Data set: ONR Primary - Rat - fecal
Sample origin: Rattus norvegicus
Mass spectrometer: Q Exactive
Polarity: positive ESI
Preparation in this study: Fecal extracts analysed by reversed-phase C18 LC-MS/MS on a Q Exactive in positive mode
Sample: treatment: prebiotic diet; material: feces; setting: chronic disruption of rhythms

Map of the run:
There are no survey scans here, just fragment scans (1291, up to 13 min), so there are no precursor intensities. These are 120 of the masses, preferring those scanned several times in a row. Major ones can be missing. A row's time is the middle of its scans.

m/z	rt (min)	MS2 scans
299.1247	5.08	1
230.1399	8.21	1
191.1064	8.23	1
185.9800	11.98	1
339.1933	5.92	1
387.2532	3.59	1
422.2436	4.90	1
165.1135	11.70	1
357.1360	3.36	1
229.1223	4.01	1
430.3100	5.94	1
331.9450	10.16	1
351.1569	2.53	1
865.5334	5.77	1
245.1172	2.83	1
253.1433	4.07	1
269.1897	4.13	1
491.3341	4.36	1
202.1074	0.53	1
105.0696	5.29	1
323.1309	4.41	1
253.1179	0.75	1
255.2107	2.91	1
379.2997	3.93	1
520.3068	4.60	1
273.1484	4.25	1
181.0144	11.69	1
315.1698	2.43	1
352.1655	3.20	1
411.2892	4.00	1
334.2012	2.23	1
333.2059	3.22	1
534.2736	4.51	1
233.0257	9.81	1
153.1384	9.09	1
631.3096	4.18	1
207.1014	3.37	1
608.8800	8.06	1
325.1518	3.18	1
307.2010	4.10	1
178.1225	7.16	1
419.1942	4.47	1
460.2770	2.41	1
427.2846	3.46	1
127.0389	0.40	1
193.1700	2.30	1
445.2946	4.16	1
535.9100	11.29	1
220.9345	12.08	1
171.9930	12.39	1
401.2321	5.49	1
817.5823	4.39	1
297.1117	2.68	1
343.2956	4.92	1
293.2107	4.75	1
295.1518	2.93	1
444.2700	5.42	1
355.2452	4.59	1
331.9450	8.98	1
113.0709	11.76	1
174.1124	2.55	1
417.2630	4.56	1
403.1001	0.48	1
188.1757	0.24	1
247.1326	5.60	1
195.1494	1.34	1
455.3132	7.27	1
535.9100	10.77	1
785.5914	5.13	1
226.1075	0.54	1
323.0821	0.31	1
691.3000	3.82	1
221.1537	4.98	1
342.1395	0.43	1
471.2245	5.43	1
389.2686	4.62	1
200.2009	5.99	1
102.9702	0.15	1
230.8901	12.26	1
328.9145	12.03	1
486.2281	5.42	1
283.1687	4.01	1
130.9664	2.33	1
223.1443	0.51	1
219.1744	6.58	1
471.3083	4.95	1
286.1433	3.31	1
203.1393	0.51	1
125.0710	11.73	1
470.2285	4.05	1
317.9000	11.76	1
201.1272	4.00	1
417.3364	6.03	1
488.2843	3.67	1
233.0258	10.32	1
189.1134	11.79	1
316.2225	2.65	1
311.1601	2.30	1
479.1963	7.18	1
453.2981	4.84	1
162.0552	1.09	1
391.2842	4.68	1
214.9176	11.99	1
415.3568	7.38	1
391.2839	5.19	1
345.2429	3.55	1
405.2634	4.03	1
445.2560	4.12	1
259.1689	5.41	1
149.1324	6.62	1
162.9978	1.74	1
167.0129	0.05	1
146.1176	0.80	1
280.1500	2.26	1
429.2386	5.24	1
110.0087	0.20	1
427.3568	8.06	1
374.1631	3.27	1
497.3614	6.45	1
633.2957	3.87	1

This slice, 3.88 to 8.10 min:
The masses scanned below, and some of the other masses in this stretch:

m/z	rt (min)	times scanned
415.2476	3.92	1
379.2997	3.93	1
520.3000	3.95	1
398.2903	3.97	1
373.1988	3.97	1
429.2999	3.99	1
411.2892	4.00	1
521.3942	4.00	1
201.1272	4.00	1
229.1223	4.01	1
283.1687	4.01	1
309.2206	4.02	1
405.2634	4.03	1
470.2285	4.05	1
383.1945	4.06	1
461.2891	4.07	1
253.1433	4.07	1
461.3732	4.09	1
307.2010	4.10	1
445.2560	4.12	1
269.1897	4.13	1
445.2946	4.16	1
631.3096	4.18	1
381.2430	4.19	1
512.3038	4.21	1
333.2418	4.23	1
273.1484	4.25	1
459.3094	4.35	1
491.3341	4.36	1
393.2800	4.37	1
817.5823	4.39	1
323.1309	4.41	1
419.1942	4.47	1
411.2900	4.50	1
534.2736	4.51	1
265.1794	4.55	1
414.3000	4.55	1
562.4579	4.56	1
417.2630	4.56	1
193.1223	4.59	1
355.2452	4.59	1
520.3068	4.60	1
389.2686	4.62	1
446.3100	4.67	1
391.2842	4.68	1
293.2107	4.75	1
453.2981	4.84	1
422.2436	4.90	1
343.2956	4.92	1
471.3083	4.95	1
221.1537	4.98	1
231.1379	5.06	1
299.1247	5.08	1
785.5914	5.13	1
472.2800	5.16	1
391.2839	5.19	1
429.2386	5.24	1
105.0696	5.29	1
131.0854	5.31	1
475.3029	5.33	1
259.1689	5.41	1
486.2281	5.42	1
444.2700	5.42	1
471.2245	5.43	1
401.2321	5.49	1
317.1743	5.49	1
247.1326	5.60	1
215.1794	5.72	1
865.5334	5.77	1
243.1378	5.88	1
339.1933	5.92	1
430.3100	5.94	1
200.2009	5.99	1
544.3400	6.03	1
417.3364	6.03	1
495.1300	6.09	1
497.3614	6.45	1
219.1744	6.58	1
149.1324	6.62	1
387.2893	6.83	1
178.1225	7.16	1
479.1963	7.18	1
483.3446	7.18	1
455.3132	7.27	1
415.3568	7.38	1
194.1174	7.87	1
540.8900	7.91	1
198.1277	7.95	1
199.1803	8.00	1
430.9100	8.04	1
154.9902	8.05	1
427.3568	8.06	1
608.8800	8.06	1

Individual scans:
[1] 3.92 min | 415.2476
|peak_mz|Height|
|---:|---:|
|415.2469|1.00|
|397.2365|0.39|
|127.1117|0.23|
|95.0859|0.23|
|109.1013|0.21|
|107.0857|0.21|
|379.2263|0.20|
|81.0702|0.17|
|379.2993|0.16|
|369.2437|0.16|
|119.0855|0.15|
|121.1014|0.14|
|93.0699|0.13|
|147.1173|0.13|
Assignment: Composition C25H35O5+; not identified further. Estimated probability 0.98.
Annotated peaks: 415.2469 C25H35O5+ precursor; 397.2365 C25H33O4+ (loss of H2O); 379.2263 C25H31O3+ (loss of 2 H2O); 369.2437 C24H33O3+ (loss of CH2O2); 147.1173 C11H15+; 127.1117 C8H15O+; 121.1014 C9H13+; 119.0855 C9H11+; 109.1013 C8H13+; 107.0857 C8H11+; 95.0859 C7H11+; 93.0699 C7H9+; 81.0702 C6H9+

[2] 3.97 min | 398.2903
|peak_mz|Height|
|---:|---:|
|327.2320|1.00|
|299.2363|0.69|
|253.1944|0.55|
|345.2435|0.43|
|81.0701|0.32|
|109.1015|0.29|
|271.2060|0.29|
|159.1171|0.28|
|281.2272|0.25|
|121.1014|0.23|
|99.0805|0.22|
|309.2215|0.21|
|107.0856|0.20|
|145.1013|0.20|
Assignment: C22H40NO5+; most likely C22H36O5 as [M+NH4]+. No structure assigned. Estimated probability 0.98. Class: Steroids and steroid derivatives.
Chance of each structure for C22H36O5 [M+NH4]+: 0.11 Dinorhyocholic acid, CC(C(=O)O)C1CCC2C3C(O)C(O)C4CC(O)CCC4(C)C3CCC12C; 0.07 Dinoravicholic acid, CC(C(=O)O)C1C(O)CC2C3C(O)CC4CC(O)CCC4(C)C3CCC21C; 0.04 CC(C(=O)O)C1CCC2C3CCC4CC(O)(O)CCC4(C)C3CC(O)C12C; 0.78 something else
Annotated peaks: 345.2435 C22H33O3+ (loss of 2 H2O + NH3); 327.2320 C22H31O2+; 309.2215 C22H29O+; 299.2363 C21H31O+; 281.2272 C21H29+; 271.2060 C19H27O+; 253.1944 C19H25+; 159.1171 C12H15+; 145.1013 C11H13+; 121.1014 C9H13+; 109.1015 C8H13+; 107.0856 C8H11+; 99.0805 C6H11O+; 81.0701 C6H9+

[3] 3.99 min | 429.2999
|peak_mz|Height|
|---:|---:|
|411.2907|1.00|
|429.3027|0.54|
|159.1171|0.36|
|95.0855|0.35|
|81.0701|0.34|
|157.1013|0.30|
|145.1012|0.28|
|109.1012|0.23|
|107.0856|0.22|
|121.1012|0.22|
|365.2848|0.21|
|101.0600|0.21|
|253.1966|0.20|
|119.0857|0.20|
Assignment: Level 3: related to the [M+H-H2O]+ ion of Gitoxigenin, CC12CCC(O)CC1CCC1C2CCC2(C)C(C3=CC(=O)OC3)C(O)CC12O, with +C4H8 (+56.0626 Da). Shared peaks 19, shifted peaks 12. Ion formula C27H41O4+. Treat the relationship as a lead only.
Annotated peaks: 429.3027 C27H41O4+ precursor; 411.2907 C27H39O3+ (loss of H2O); 365.2848 C26H37O+ (loss of CH2O2 + H2O); 159.1171 C12H15+; 157.1013 C12H13+; 145.1012 C11H13+; 121.1012 C9H13+; 119.0857 C9H11+; 109.1012 C8H13+; 107.0856 C8H11+; 95.0855 C7H11+; 81.0701 C6H9+

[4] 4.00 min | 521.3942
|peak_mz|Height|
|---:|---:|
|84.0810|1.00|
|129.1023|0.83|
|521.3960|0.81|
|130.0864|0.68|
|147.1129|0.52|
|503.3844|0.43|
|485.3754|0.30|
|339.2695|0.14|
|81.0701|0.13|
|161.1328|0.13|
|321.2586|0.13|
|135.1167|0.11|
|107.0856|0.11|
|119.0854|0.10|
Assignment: C30H53N2O5+; most likely C30H52N2O5 as [M+H]+. No structure assigned. Estimated probability 0.97. Class: Steroids and steroid derivatives.
Annotated peaks: 521.3960 C30H53N2O5+ precursor; 503.3844 C30H51N2O4+ (loss of H2O); 485.3754 C30H49N2O3+ (loss of 2 H2O); 161.1328 C12H17+; 147.1129 C6H15N2O2+; 135.1167 C10H15+; 130.0864 C6H12NO2+; 129.1023 C6H13N2O+; 119.0854 C9H11+; 107.0856 C8H11+; 84.0810 C5H10N+; 81.0701 C6H9+

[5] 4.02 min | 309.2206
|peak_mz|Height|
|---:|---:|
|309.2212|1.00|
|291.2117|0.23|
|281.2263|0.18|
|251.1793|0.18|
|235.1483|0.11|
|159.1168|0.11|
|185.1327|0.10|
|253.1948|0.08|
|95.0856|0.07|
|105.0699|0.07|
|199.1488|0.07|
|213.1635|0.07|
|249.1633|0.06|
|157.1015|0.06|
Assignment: Composition C22H29O+; not identified further. Estimated probability 0.97.
Annotated peaks: 309.2212 C22H29O+ precursor; 291.2117 C22H27+ (loss of H2O); 281.2263 C21H29+ (loss of CO); 253.1948 C19H25+ (loss of C3H4O); 251.1793 C19H23+ (loss of C3H6O); 249.1633 C19H21+ (loss of C3H8O); 235.1483 C18H19+ (loss of C4H10O); 213.1635 C16H21+ (loss of C6H8O); 199.1488 C15H19+; 185.1327 C14H17+; 159.1168 C12H15+; 157.1015 C12H13+; 105.0699 C8H9+; 95.0856 C7H11+

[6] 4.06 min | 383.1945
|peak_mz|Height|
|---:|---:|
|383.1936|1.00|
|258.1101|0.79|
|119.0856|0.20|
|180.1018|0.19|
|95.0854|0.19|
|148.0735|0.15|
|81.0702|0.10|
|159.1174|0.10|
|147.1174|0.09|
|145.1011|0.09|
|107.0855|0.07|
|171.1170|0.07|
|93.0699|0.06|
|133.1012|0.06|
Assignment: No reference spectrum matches. Formula: undetermined. Small ions: 171.1170 C13H15+, 159.1174 C12H15+, 147.1174 C11H15+, 145.1011 C11H13+, 133.1012 C10H13+, 119.0856 C9H11+, 107.0855 C8H11+, 95.0854 C7H11+, 93.0699 C7H9+, 81.0702 C6H9+.

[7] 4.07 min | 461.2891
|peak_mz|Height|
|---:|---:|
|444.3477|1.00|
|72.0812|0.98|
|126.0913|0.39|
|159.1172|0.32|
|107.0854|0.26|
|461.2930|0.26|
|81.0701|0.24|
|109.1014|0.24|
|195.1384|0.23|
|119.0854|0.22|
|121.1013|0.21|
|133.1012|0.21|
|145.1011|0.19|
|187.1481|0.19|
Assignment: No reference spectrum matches. Formula: undetermined. Small ions: 159.1172 C12H15+, 145.1011 C11H13+, 133.1012 C10H13+, 126.0913 C7H12NO+, 121.1013 C9H13+, 119.0854 C9H11+, 109.1014 C8H13+, 107.0854 C8H11+, 81.0701 C6H9+, 72.0812 C4H10N+.

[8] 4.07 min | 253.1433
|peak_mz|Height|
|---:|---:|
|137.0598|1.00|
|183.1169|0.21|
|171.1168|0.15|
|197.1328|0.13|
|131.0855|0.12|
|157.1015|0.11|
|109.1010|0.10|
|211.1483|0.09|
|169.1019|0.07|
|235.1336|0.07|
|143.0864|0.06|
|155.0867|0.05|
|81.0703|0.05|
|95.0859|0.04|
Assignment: C14H21O4+; most likely C14H20O4 as [M+H]+. No structure assigned. Estimated probability 0.93.
Chance of each structure for C14H20O4 [M+H]+: 0.07 7-(3-hydroxy-5-methoxyphenyl)heptanoic acid, COc1cc(O)cc(CCCCCCC(=O)O)c1; 0.06 COc1cc(CCCCCCC(=O)O)ccc1O (in silico); 0.87 something else
Annotated peaks: 235.1336 C14H19O3+ (loss of H2O); 171.1168 C13H15+; 169.1019 C13H13+; 157.1015 C12H13+; 143.0864 C11H11+; 137.0598 C8H9O2+; 131.0855 C10H11+; 109.1010 C8H13+; 95.0859 C7H11+; 81.0703 C6H9+

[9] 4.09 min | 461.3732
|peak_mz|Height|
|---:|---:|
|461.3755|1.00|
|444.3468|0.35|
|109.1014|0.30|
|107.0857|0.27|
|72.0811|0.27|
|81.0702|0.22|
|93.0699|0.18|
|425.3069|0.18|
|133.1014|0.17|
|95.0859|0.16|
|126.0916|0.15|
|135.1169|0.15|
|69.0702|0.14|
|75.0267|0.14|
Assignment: Composition C28H49N2O3+; not identified further. Estimated probability 1.00.
Annotated peaks: 461.3755 C28H49N2O3+ precursor; 444.3468 C28H46NO3+ (loss of NH3); 135.1169 C10H15+; 133.1014 C10H13+; 126.0916 C7H12NO+; 109.1014 C8H13+; 107.0857 C8H11+; 95.0859 C7H11+; 93.0699 C7H9+; 81.0702 C6H9+; 72.0811 C4H10N+; 69.0702 C5H9+

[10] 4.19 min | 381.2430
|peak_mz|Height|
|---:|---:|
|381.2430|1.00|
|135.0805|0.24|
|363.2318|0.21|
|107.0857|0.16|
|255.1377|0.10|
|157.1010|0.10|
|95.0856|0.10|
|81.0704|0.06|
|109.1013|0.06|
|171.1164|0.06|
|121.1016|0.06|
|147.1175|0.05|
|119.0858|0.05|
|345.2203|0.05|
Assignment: Best ion formula, uncertain: C25H33O3+. Estimated probability 0.88.
Annotated peaks: 381.2430 C25H33O3+ precursor; 363.2318 C25H31O2+ (loss of H2O); 345.2203 C25H29O+ (loss of 2 H2O); 255.1377 C17H19O2+; 171.1164 C13H15+; 157.1010 C12H13+; 147.1175 C11H15+; 135.0805 C9H11O+; 121.1016 C9H13+; 119.0858 C9H11+; 109.1013 C8H13+; 107.0857 C8H11+; 95.0856 C7H11+; 81.0704 C6H9+

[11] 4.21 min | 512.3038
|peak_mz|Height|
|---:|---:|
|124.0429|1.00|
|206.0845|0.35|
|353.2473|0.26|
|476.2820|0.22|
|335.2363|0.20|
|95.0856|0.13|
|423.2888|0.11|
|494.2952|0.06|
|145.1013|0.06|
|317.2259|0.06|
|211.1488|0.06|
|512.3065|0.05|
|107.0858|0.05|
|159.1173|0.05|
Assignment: Best ion formula, uncertain: C27H46NO6S+. Estimated probability 0.61.
Annotated peaks: 512.3065 C27H46NO6S+ precursor; 494.2952 C27H44NO5S+ (loss of H2O); 476.2820 C27H42NO4S+ (loss of 2 H2O); 353.2473 C24H33O2+; 335.2363 C24H31O+; 317.2259 C24H29+; 211.1488 C16H19+; 206.0845 C8H16NO3S+; 159.1173 C12H15+; 145.1013 C11H13+; 124.0429 C3H10NO2S+; 107.0858 C8H11+; 95.0856 C7H11+

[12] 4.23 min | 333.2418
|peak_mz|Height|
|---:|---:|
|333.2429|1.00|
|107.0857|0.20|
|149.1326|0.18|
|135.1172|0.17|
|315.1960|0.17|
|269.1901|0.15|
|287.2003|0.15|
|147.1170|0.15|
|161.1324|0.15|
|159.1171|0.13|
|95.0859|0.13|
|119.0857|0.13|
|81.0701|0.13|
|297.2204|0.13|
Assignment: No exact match. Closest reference: FA 20:5 ethyl ester ([M+H]+ 331.2632), shifted by +1.9793 (+O -CH2). (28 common, 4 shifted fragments) So [M+H]+ of C21H32O3. The formula is firmer than the structure.
Annotated peaks: 333.2429 C21H33O3+ precursor; 287.2003 C19H27O2+ (loss of C2H6O); 269.1901 C19H25O+; 161.1324 C12H17+; 159.1171 C12H15+; 149.1326 C11H17+; 147.1170 C11H15+; 135.1172 C10H15+; 119.0857 C9H11+; 107.0857 C8H11+; 95.0859 C7H11+; 81.0701 C6H9+

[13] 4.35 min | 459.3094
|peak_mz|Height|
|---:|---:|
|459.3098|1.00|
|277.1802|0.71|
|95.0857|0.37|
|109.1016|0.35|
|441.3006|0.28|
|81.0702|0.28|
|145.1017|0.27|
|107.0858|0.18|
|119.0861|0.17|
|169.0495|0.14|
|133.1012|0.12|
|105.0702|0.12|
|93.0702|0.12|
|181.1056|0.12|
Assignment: Best ion formula, uncertain: C28H43O5+. Estimated probability 0.90.
Annotated peaks: 459.3098 C28H43O5+ precursor; 441.3006 C28H41O4+ (loss of H2O); 277.1802 C17H25O3+; 169.0495 C8H9O4+; 145.1017 C11H13+; 133.1012 C10H13+; 119.0861 C9H11+; 109.1016 C8H13+; 107.0858 C8H11+; 105.0702 C8H9+; 95.0857 C7H11+; 93.0702 C7H9+; 81.0702 C6H9+

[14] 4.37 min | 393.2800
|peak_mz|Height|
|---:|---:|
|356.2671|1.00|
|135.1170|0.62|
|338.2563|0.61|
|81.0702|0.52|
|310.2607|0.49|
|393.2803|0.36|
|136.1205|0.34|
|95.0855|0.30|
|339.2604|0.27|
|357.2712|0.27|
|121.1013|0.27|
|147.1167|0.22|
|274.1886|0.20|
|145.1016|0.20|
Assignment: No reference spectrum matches. Formula: undetermined. Small ions: 147.1167 C11H15+, 145.1016 C11H13+, 135.1170 C10H15+, 121.1013 C9H13+, 95.0855 C7H11+, 81.0702 C6H9+.

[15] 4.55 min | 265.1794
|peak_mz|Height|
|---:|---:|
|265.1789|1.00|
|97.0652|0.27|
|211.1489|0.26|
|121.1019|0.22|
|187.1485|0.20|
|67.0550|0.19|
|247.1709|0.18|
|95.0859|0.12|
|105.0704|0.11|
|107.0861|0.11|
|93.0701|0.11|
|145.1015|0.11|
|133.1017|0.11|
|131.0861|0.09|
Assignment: Composition C16H25O3+; not identified further. Estimated probability 1.00.
Annotated peaks: 265.1789 C16H25O3+ precursor; 211.1489 C16H19+ (loss of 3 H2O); 187.1485 C14H19+ (loss of C2H6O3); 145.1015 C11H13+; 133.1017 C10H13+; 131.0861 C10H11+; 121.1019 C9H13+; 107.0861 C8H11+; 105.0704 C8H9+; 97.0652 C6H9O+; 95.0859 C7H11+; 93.0701 C7H9+; 67.0550 C5H7+

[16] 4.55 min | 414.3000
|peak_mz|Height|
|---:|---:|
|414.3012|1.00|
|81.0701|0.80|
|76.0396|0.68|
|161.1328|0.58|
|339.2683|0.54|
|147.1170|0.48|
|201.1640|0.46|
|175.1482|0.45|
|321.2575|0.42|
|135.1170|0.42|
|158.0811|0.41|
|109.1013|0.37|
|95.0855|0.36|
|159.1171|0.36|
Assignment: Glycoursodeoxycholic acid, C26H43NO5, [M+H-2H2O]+, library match (level 2). SMILES CC(CCC(=O)NCC(=O)O)C1CCC2C3C(O)CC4CC(O)CCC4(C)C3CCC12C The spectrum does not separate it from glycodeoxycholic acid (CC(CCC(=O)NCC(=O)O)C1CCC2C3CCC4CC(O)CCC4(C)C3CC(O)C12C). Belongs to Steroids and steroid derivatives.
Annotated peaks: 414.3012 C26H40NO3+ precursor; 339.2683 C24H35O+ (loss of C2H5NO2); 321.2575 C24H33+ (loss of C2H7NO3); 201.1640 C15H21+; 175.1482 C13H19+; 161.1328 C12H17+; 159.1171 C12H15+; 158.0811 C7H12NO3+; 147.1170 C11H15+; 135.1170 C10H15+; 109.1013 C8H13+; 95.0855 C7H11+; 81.0701 C6H9+; 76.0396 C2H6NO2+

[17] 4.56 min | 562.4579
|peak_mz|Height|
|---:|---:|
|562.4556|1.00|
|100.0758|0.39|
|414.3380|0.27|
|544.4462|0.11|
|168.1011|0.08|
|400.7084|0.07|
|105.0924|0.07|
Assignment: [M+H]+ of C33H59N3O4; probably N-acetyl-spermidine-CDCA, CC(=O)NCCCCNCCCNC(=O)CCC(C)C1CCC2C3C(O)CC4CC(O)CCC4(C)C3CCC12C or a near isomer. Estimated probability 0.80. Class: Steroids and steroid derivatives.
Chance of each structure for C33H59N3O4 [M+H]+: 0.23 N-acetyl-spermidine-CDCA, CC(=O)NCCCCNCCCNC(=O)CCC(C)C1CCC2C3C(O)CC4CC(O)CCC4(C)C3CCC12C; 0.22 CC(=O)NCCCCNCCCNC(=O)CCC(C)C1CCC2C3CCC4CC(O)CCC4(C)C3CC(O)C12C; 0.22 CC(=O)NCCCCNCCCNC(=O)CCC(C)C1CCC2C3CC(O)C4CC(O)CCC4(C)C3CCC12C; 0.33 something else
Annotated peaks: 562.4556 C33H60N3O4+ precursor; 544.4462 C33H58N3O3+ (loss of H2O); 414.3380 C27H44NO2+; 168.1011 C9H14NO2+; 100.0758 C5H10NO+

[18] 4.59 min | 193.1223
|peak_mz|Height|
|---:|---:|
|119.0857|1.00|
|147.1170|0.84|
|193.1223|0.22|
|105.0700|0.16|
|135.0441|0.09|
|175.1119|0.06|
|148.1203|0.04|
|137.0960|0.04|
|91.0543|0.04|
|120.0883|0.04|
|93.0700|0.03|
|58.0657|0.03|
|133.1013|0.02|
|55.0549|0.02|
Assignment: Level 3: related to the [M+H-H2O]+ ion of Methyl jasmonate, CCC=CCC1C(=O)CCC1CC(=O)OC, with -CH2 (-14.0157 Da). (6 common, 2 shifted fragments) Ion formula C12H17O2+. The scaffold is a hypothesis.
Annotated peaks: 193.1223 C12H17O2+ precursor; 175.1119 C12H15O+ (loss of H2O); 147.1170 C11H15+ (loss of CH2O2); 133.1013 C10H13+ (loss of C2H4O2); 119.0857 C9H11+ (loss of C3H6O2); 105.0700 C8H9+ (loss of C4H8O2); 93.0700 C7H9+; 91.0543 C7H7+; 55.0549 C4H7+

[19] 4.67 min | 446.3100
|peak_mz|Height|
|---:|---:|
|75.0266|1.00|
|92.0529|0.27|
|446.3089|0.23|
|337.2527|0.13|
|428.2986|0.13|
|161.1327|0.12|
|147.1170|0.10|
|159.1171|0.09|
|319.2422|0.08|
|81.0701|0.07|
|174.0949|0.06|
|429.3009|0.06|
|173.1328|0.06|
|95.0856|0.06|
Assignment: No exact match. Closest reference: Met-bMCA, CSCCC(NC(=O)CCC(C)C1CCC2C3C(O)C(O)C4CC(O)CCC4(C)C3CCC12C)C(=O)O ([M+H-2H2O]+ 504.3142), shifted by -58.0055 (-C2H2O2). (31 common, 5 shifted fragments) That gives C27H44NO2S+. Treat the relationship as a lead only.
Annotated peaks: 446.3089 C27H44NO2S+ precursor; 428.2986 C27H42NOS+ (loss of H2O); 337.2527 C24H33O+; 319.2422 C24H31+; 174.0949 C8H16NOS+; 173.1328 C13H17+; 161.1327 C12H17+; 159.1171 C12H15+; 147.1170 C11H15+; 95.0856 C7H11+; 92.0529 C3H10NS+; 81.0701 C6H9+; 75.0266 C3H7S+

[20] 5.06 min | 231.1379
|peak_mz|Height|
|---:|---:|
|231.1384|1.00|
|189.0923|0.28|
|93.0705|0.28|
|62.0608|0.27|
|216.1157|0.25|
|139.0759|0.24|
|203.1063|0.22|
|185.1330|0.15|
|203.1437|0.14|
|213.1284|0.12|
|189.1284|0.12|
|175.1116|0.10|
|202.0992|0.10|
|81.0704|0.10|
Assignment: Composition C15H19O2+; not identified further. Estimated probability 1.00.
Annotated peaks: 231.1384 C15H19O2+ precursor; 216.1157 C14H16O2+•; 213.1284 C15H17O+ (loss of H2O); 203.1437 C14H19O+ (loss of CO); 203.1063 C13H15O2+ (loss of C2H4); 202.0992 C13H14O2+•; 189.1284 C13H17O+ (loss of C2H2O); 185.1330 C14H17+ (loss of CH2O2); 175.1116 C12H15O+ (loss of C3H4O); 139.0759 C8H11O2+ (loss of C7H8); 93.0705 C7H9+; 81.0704 C6H9+

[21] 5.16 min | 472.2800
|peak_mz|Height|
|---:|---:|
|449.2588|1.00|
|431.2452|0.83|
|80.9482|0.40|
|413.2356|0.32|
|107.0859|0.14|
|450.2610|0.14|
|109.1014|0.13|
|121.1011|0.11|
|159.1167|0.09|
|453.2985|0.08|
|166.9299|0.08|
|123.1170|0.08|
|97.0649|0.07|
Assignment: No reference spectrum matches. Formula: undetermined. Small ions: 159.1167 C12H15+, 123.1170 C9H15+, 121.1011 C9H13+, 109.1014 C8H13+, 107.0859 C8H11+, 97.0649 C6H9O+.

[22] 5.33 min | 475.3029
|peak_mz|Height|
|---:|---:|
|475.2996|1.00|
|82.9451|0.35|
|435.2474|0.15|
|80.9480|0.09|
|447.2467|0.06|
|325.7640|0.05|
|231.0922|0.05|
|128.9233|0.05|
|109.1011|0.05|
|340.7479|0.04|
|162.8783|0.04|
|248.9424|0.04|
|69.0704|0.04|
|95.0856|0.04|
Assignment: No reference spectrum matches. Formula: undetermined. Small ions: 109.1011 C8H13+, 95.0856 C7H11+, 69.0704 C5H9+.

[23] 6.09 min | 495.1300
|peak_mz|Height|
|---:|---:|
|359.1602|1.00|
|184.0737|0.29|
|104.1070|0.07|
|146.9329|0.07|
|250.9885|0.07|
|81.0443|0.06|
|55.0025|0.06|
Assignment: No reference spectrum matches. Formula: undetermined. Small ions: 104.1070 C5H14NO+, 81.0443 C4H5N2+.

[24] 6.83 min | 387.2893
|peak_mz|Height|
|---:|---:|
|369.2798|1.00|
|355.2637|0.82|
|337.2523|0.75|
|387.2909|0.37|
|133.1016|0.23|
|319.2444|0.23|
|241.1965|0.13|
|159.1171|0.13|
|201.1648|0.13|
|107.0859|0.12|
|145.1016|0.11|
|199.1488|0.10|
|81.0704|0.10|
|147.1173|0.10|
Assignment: Tentatively Cholic Acid, Methyl Ester, COC(=O)CCC(C)C1CCC2C3C(O)CC4CC(O)CCC4(C)C3CC(O)C12C or a related isomer (C25H42O5, [M+H-2H2O]+). Estimated probability 0.51. Class: Steroids and steroid derivatives.
Annotated peaks: 387.2909 C25H39O3+ precursor; 369.2798 C25H37O2+ (loss of H2O); 355.2637 C24H35O2+ (loss of CH4O); 337.2523 C24H33O+; 201.1648 C15H21+; 199.1488 C15H19+; 159.1171 C12H15+; 147.1173 C11H15+; 145.1016 C11H13+; 133.1016 C10H13+; 107.0859 C8H11+; 81.0704 C6H9+

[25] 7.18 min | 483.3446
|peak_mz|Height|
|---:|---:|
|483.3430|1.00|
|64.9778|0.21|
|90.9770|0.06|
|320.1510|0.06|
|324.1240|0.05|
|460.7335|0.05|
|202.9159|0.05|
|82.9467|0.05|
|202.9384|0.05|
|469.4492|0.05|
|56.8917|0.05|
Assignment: Best ion formula, uncertain: C29H48NaO4+. This ion alone may not settle the call.

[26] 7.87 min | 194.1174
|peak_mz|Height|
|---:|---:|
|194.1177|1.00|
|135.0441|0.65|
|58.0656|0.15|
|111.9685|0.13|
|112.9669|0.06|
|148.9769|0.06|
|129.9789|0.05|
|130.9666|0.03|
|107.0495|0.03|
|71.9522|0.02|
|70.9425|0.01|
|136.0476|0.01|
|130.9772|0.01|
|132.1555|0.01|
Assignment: C11H16NO2+; most likely C11H16NO2 as [M]+. No structure assigned. Estimated probability 0.75.
Chance of each structure for C11H16NO2 [M]+: 0.53 (4-carboxyphenyl)methyl-trimethylazanium, C[N+](C)(C)Cc1ccc(C(=O)O)cc1; 0.47 something else
Annotated peaks: 194.1177 C11H16NO2+ precursor; 135.0441 C8H7O2+ (loss of C3H9N); 107.0495 C7H7O+ (loss of C4H9NO); 58.0656 C3H8N+

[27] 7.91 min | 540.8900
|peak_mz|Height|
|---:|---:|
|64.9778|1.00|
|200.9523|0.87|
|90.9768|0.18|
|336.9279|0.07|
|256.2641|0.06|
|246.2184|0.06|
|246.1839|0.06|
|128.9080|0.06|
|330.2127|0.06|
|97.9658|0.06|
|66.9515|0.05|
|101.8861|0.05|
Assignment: Reads as inorganic or metal-containing ion. Estimated probability 0.80.

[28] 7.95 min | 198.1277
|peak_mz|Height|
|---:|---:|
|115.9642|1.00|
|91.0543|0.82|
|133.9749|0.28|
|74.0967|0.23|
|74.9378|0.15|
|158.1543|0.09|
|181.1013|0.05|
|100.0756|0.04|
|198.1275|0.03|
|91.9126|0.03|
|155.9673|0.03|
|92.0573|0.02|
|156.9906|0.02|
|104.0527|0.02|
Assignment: Composition C14H16N+; not identified further. Some main peaks are unassigned, so the spectrum may be mixed.

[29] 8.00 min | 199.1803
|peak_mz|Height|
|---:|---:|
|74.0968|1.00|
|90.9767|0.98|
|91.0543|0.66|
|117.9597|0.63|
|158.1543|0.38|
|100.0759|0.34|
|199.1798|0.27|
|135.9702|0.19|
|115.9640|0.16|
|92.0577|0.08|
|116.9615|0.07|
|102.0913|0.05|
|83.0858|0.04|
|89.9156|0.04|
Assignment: Best ion formula, uncertain: C11H23N2O+. Estimated probability 0.61. Class: Organic carbonic acids and derivatives.
Annotated peaks: 199.1798 C11H23N2O+ precursor; 158.1543 C9H20NO+ (loss of C2H3N); 102.0913 C5H12NO+ (loss of C6H11N); 100.0759 C5H10NO+ (loss of C6H13N); 91.0543 C7H7+; 83.0858 C6H11+; 74.0968 C4H12N+

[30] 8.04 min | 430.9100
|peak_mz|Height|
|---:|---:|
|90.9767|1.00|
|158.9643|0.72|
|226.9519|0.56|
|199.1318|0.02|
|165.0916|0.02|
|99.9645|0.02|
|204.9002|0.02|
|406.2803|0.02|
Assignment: Reads as salt cluster ion. Estimated probability 0.80.

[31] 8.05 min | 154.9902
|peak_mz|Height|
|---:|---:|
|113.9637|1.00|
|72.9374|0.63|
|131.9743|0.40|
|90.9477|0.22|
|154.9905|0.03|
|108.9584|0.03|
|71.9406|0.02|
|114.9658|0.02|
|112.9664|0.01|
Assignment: Reads as inorganic or metal-containing ion. Estimated probability 0.80.

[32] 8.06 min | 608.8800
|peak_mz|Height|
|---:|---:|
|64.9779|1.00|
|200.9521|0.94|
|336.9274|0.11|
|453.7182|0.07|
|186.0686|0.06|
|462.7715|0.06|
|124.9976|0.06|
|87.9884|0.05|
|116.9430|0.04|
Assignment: Reads as inorganic or metal-containing ion. Estimated probability 0.80.

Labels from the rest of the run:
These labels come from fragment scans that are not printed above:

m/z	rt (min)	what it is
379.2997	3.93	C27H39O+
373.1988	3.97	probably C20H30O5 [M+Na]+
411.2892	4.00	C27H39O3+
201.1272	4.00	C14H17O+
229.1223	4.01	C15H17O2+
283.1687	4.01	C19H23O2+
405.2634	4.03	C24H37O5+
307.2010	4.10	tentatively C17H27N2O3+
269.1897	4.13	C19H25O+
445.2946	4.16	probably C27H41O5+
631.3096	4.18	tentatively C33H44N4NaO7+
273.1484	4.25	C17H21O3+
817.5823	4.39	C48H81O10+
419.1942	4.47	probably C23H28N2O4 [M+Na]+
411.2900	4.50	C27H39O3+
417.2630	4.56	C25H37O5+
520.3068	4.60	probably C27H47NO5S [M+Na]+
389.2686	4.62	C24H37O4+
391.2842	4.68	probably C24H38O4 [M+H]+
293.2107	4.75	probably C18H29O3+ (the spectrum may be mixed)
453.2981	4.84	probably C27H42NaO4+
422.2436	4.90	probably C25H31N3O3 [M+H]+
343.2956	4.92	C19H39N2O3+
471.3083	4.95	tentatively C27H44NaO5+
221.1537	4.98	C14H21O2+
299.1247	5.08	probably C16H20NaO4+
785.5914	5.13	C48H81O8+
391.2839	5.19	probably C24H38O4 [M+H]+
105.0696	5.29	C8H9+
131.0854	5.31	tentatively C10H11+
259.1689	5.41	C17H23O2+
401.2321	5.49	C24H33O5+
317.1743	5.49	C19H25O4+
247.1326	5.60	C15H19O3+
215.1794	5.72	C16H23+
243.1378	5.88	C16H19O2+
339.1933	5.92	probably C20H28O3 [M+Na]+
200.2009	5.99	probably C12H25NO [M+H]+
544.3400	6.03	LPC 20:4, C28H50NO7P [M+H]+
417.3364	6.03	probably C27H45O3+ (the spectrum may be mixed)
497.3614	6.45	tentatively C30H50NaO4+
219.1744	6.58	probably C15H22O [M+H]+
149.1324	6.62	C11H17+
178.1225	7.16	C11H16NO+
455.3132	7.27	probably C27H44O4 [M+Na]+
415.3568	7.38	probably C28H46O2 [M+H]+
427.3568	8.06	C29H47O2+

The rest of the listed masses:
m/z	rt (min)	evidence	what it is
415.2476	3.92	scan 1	C25H35O5+
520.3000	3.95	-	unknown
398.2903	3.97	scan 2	probably C22H36O5 [M+NH4]+
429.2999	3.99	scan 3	C27H41O4+
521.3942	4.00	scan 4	probably C30H52N2O5 [M+H]+
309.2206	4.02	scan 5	C22H29O+
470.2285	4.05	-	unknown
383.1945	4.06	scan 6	unknown
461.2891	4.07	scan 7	unknown
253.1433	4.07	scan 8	probably C14H20O4 [M+H]+
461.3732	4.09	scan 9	C28H49N2O3+
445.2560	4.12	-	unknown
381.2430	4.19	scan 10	tentatively C25H33O3+
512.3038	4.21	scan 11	tentatively C27H46NO6S+
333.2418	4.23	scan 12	probably C21H32O3 [M+H]+
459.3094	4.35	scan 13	tentatively C28H43O5+
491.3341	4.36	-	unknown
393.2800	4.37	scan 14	unknown
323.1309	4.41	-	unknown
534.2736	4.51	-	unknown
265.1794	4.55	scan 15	C16H25O3+
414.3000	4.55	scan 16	putatively Glycoursodeoxycholic acid or an isomer, C26H43NO5 [M+H-2H2O]+
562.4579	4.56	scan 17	likely N-acetyl-spermidine-CDCA or an isomer, C33H59N3O4 [M+H]+
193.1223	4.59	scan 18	C12H17O2+
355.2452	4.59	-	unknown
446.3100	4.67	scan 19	C27H44NO2S+
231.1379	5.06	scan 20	C15H19O2+
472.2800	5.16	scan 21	unknown
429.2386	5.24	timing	probably [M+K]+ of the molecule that gives 391.2839 (C24H38O4)
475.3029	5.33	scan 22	unknown
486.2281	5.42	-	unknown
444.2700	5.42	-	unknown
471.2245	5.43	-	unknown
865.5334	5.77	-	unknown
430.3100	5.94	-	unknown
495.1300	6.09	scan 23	unknown
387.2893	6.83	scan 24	tentatively Cholic Acid, Methyl Ester or an isomer, C25H42O5 [M+H-2H2O]+
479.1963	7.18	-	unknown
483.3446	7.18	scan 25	tentatively C29H48NaO4+
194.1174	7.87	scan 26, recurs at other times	probably C11H16NO2 [M]+ (perhaps background, or a peak's tail)
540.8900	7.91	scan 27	probably an inorganic or metal-containing ion
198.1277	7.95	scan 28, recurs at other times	probably C14H16N+ (the spectrum may be mixed) (perhaps background, or a peak's tail)
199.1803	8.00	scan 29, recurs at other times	tentatively C11H23N2O+ (perhaps background, or a peak's tail)
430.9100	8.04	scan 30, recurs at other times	probably a salt cluster ion (perhaps background, or a peak's tail)
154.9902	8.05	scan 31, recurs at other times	probably an inorganic or metal-containing ion (perhaps background, or a peak's tail)
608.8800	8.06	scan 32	probably an inorganic or metal-containing ion

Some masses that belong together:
- At 5.19 min, 2 masses probably come from one molecule, C24H38O4: 391.2839 [M+H]+ and 429.2386 [M+K]+.